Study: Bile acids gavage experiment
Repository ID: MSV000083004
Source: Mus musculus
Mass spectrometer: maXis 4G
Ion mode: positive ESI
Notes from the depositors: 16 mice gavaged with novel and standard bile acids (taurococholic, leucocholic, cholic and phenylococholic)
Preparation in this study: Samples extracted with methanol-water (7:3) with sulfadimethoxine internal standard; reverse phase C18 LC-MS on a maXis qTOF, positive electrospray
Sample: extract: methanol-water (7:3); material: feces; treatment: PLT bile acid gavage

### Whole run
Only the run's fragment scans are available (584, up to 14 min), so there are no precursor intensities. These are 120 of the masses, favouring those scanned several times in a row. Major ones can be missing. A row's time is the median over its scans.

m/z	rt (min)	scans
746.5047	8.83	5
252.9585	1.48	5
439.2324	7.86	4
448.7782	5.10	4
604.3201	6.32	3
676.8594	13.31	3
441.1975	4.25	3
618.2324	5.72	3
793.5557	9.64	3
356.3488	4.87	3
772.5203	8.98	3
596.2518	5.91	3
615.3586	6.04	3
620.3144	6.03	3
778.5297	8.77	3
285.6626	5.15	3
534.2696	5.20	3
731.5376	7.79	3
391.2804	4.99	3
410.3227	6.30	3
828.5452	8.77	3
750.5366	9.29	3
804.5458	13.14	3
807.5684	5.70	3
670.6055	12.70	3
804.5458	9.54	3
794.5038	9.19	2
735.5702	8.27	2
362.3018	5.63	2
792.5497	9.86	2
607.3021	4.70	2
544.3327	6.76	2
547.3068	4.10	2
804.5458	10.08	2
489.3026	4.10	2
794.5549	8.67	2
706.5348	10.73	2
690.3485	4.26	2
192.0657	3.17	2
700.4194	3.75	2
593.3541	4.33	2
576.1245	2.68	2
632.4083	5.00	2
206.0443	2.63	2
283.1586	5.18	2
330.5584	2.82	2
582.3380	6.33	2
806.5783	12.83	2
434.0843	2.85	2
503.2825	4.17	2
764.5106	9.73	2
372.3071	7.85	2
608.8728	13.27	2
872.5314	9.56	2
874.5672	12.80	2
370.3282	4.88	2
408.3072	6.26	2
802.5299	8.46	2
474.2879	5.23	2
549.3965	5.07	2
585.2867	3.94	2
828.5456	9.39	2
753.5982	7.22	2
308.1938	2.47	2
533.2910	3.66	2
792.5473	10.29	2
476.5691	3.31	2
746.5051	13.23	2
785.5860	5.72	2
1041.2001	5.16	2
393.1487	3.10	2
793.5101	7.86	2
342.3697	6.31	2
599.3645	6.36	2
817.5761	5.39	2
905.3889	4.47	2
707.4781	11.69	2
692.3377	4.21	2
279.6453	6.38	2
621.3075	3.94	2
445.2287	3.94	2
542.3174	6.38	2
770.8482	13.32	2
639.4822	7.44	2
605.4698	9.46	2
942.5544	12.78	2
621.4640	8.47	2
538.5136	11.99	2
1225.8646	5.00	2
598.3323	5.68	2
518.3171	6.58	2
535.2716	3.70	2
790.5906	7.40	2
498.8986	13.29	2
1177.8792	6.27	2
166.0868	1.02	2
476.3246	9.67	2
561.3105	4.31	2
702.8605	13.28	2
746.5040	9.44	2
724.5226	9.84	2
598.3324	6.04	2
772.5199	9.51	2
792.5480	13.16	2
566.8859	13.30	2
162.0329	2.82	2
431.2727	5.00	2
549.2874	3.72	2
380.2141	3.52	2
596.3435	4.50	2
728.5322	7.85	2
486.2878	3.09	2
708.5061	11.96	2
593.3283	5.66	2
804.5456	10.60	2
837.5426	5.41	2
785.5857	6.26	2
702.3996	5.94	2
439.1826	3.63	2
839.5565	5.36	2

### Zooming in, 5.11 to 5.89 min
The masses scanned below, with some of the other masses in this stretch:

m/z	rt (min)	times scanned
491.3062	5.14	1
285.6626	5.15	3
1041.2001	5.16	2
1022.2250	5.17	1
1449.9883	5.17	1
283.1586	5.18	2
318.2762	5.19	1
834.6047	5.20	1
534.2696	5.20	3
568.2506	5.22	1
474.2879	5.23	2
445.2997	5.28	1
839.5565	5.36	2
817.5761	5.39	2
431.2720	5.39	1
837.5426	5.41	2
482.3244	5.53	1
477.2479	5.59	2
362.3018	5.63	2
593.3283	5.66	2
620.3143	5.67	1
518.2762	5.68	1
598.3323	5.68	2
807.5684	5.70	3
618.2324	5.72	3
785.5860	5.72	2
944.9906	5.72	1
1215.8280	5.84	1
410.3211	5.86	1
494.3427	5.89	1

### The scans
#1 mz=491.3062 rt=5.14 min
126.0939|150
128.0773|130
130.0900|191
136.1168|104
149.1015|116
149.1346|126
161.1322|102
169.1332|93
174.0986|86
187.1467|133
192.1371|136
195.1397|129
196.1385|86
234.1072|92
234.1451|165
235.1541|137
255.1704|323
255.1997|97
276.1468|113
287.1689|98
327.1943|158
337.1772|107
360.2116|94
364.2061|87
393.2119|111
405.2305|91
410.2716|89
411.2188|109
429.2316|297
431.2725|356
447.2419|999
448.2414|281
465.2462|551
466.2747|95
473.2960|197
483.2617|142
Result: Tentative composition C27H43N2O6+. This scan alone may not settle the call. Some main peaks are unassigned, so the spectrum may be mixed.

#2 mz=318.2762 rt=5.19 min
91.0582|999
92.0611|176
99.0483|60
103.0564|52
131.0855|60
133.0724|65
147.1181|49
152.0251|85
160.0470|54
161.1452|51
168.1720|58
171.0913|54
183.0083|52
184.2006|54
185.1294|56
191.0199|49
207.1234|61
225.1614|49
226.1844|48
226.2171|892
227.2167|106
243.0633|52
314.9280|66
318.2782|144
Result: The ion is C21H36NO+. This scan alone may not settle the call.

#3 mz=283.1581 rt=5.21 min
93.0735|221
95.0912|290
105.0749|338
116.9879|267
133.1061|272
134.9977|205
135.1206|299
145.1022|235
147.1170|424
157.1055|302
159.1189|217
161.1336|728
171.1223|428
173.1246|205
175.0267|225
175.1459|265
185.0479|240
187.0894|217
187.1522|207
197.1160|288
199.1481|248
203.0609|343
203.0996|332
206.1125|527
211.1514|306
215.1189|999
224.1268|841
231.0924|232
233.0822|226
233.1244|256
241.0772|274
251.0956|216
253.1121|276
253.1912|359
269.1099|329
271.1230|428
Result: Fragments with one fitting formula: 161.1336 C12H17+, 147.1170 C11H15+, 145.1022 C11H13+.

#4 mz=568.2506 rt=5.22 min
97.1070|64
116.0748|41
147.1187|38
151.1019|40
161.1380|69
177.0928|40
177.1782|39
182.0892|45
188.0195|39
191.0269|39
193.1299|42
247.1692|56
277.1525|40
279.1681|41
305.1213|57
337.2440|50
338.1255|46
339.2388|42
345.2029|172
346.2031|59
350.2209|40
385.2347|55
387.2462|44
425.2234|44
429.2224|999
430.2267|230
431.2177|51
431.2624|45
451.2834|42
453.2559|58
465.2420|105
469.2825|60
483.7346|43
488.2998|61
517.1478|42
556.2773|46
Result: C26H43NNaO9S+; most likely C26H43NO9S as [M+Na]+. No structure assigned. Another ion of the same compound would help confirm this.

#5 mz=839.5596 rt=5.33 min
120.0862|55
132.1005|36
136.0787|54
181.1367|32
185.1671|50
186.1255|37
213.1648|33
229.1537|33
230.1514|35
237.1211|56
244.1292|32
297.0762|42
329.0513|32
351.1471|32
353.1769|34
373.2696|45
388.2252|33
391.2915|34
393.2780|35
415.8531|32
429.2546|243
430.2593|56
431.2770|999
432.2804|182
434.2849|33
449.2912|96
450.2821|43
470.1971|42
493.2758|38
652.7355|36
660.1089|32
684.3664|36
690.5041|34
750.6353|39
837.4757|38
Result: The ion is C48H80NaO10+. Likely class: Steroids and steroid derivatives.

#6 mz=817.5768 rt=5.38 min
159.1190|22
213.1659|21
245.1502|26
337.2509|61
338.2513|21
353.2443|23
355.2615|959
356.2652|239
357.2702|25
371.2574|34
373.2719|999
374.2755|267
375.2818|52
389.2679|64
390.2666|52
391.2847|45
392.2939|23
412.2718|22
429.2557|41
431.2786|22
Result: Fragment formulas: 429.2557 C33H33+, 391.2847 C24H39O4+, 389.2679 C24H37O4+, 373.2719 C24H37O3+, 355.2615 C24H35O2+, 337.2509 C24H33O+. The ion is C48H81O10+. Likely class: Steroids and steroid derivatives.

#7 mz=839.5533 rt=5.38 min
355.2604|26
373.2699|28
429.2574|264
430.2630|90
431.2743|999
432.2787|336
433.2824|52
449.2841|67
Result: The ion is C48H80NaO10+. Likely class: Steroids and steroid derivatives.

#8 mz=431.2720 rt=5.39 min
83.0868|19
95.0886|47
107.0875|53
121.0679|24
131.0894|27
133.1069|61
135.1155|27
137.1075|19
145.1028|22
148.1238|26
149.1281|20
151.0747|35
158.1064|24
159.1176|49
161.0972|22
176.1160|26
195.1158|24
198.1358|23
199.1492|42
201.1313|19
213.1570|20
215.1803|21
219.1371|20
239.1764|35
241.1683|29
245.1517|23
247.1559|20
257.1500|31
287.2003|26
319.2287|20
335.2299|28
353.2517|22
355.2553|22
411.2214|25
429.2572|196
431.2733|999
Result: Fragments with one fitting formula: 159.1176 C12H15+, 149.1281 C6H17N2O2+, 137.1075 C8H13N2+, 83.0868 C6H11+.

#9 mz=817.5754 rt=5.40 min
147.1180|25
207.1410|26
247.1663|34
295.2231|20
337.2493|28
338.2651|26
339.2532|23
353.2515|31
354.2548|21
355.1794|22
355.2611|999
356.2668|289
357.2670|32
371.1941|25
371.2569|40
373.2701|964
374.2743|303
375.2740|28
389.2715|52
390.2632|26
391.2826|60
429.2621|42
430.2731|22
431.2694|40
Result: Tentative composition C48H81O10+.

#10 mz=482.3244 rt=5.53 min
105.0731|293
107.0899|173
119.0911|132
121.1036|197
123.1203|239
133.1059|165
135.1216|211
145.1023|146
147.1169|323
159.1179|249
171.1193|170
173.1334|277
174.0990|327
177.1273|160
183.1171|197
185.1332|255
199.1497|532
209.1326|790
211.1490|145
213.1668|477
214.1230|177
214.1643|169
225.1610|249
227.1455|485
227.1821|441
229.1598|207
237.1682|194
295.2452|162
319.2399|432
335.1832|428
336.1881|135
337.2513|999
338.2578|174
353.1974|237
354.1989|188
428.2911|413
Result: C27H48NO4S+; most likely C27H47NO4S as [M+H]+. No structure assigned. Likely class: Steroids and steroid derivatives. This scan alone may not settle the call.
Candidates for C27H47NO4S [M+H]+, with the chance of each: 42% CSCCNC(=O)CCC(C)C1CCC2C3C(O)CC4CC(O)CCC4(C)C3CC(O)C12C; 8% CSCCNC(=O)CCC(C)C1CCC2C3C(O)C(O)C4CC(O)CCC4(C)C3CCC12C; 50% none of these

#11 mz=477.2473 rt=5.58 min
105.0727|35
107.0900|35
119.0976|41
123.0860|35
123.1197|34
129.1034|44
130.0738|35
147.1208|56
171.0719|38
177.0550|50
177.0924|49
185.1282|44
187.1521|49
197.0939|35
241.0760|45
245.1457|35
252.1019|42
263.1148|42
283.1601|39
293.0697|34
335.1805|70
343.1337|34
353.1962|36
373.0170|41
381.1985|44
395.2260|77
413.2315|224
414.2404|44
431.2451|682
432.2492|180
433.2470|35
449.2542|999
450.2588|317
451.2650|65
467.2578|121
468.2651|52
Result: Losses from the precursor: CO to 449.2542, CH2O2 to 431.2451.

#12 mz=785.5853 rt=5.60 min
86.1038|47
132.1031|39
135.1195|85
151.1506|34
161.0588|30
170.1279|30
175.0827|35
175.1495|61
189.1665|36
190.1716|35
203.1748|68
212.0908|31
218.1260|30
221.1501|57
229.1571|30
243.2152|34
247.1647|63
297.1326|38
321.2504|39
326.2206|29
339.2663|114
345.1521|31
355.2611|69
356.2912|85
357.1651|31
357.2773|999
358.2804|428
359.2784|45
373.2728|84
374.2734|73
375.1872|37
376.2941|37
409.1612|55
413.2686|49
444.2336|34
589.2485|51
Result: Fragments: 373.2728 C24H37O3+, 357.2773 C24H37O2+, 339.2663 C24H35O+. The ion is C48H81O8+.

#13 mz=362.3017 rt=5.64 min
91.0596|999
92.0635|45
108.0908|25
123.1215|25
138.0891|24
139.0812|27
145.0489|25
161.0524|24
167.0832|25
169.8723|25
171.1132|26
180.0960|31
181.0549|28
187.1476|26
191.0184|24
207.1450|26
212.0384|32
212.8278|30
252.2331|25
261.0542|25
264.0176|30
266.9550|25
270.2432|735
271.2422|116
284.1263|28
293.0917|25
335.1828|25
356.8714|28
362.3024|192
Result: Losses from the precursor: C3H9NO2 to 271.2422. Tentative composition C23H40NO2+. This scan alone may not settle the call.

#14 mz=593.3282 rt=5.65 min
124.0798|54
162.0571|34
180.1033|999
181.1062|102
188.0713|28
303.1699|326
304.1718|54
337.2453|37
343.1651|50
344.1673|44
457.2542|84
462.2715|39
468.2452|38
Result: Peaks explained: 303.1699 C17H23N2O3+, 180.1033 C10H14NO2+. Tentatively Urobilinogen, CCC1=C(C)C(Cc2[nH]c(Cc3[nH]c(CC4NC(=O)C(C)=C4CC)c(C)c3CCC(=O)O)c(CCC(=O)O)c2C)NC1=O (C33H44N4O6, [M+H]+). Likely class: Tetrapyrroles and derivatives.
Candidates for C33H44N4O6 [M+H]+, with the chance of each: 62% Urobilinogen, CCC1=C(C)C(Cc2[nH]c(Cc3[nH]c(CC4NC(=O)C(C)=C4CC)c(C)c3CCC(=O)O)c(CCC(=O)O)c2C)NC1=O; 6% CCC1=C(C)C(Cc2[nH]c(Cc3[nH]c(CC4NC(=O)C(CC)=C4C)c(C)c3CCC(=O)O)c(CCC(=O)O)c2C)NC1=O; 32% none of these

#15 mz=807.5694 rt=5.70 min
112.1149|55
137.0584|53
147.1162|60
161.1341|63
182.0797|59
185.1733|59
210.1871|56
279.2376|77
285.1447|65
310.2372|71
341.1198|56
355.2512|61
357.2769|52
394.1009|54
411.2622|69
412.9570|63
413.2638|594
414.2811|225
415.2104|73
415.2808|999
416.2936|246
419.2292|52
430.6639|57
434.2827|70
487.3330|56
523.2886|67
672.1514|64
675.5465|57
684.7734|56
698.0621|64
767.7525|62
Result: The ion is C48H80NaO8+.

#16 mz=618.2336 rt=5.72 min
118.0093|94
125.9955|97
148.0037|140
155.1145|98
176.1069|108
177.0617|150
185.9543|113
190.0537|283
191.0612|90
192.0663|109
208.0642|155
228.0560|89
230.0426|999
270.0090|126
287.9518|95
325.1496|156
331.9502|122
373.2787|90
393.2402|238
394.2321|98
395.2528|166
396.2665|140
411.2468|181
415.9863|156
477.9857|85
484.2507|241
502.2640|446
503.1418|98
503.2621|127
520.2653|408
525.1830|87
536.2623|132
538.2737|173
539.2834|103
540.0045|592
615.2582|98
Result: Assigned product ions: 208.0642 C7H14NO4S+, 192.0663 C10H10NO3+, 190.0537 C7H12NO3S+. Tentative composition C26H45NNaO10S2+. Likely class: Steroids and steroid derivatives.

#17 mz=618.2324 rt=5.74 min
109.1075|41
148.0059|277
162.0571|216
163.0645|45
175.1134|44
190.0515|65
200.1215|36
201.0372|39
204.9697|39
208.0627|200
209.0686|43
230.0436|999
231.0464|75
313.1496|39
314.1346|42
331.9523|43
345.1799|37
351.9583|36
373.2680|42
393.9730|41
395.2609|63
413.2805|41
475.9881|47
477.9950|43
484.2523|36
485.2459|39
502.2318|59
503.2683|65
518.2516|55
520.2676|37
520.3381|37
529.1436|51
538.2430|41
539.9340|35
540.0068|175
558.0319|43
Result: Tentative composition C26H45NNaO10S2+. This scan alone may not settle the call.

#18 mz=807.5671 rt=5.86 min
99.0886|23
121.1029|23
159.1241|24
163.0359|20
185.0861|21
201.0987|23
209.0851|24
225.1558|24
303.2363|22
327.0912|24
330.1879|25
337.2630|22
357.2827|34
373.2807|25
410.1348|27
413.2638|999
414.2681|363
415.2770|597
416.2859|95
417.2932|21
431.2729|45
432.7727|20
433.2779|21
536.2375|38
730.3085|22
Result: The ion is C48H80NaO8+. This scan alone may not settle the call.

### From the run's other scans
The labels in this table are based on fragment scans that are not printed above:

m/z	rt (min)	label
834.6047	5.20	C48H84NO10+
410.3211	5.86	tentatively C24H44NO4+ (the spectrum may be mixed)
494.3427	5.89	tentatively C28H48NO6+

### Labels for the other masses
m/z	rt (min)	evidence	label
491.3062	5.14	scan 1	tentatively C27H43N2O6+ (the spectrum may be mixed)
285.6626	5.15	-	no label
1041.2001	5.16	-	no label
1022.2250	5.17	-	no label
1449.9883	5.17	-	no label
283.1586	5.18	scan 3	no label
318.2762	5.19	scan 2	probably C21H36NO+
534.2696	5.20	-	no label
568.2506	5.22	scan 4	probably C26H43NO9S [M+Na]+
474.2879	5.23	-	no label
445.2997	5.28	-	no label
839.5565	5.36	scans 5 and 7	C48H80NaO10+
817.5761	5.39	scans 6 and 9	C48H81O10+
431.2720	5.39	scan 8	no label
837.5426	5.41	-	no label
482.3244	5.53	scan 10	probably C27H47NO4S [M+H]+
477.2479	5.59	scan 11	no label
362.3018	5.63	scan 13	tentatively C23H40NO2+
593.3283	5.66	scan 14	tentatively Urobilinogen, C33H44N4O6 [M+H]+
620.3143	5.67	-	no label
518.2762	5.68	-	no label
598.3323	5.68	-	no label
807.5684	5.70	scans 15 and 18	C48H80NaO8+
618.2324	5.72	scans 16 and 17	tentatively C26H45NNaO10S2+
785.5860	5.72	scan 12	C48H81O8+
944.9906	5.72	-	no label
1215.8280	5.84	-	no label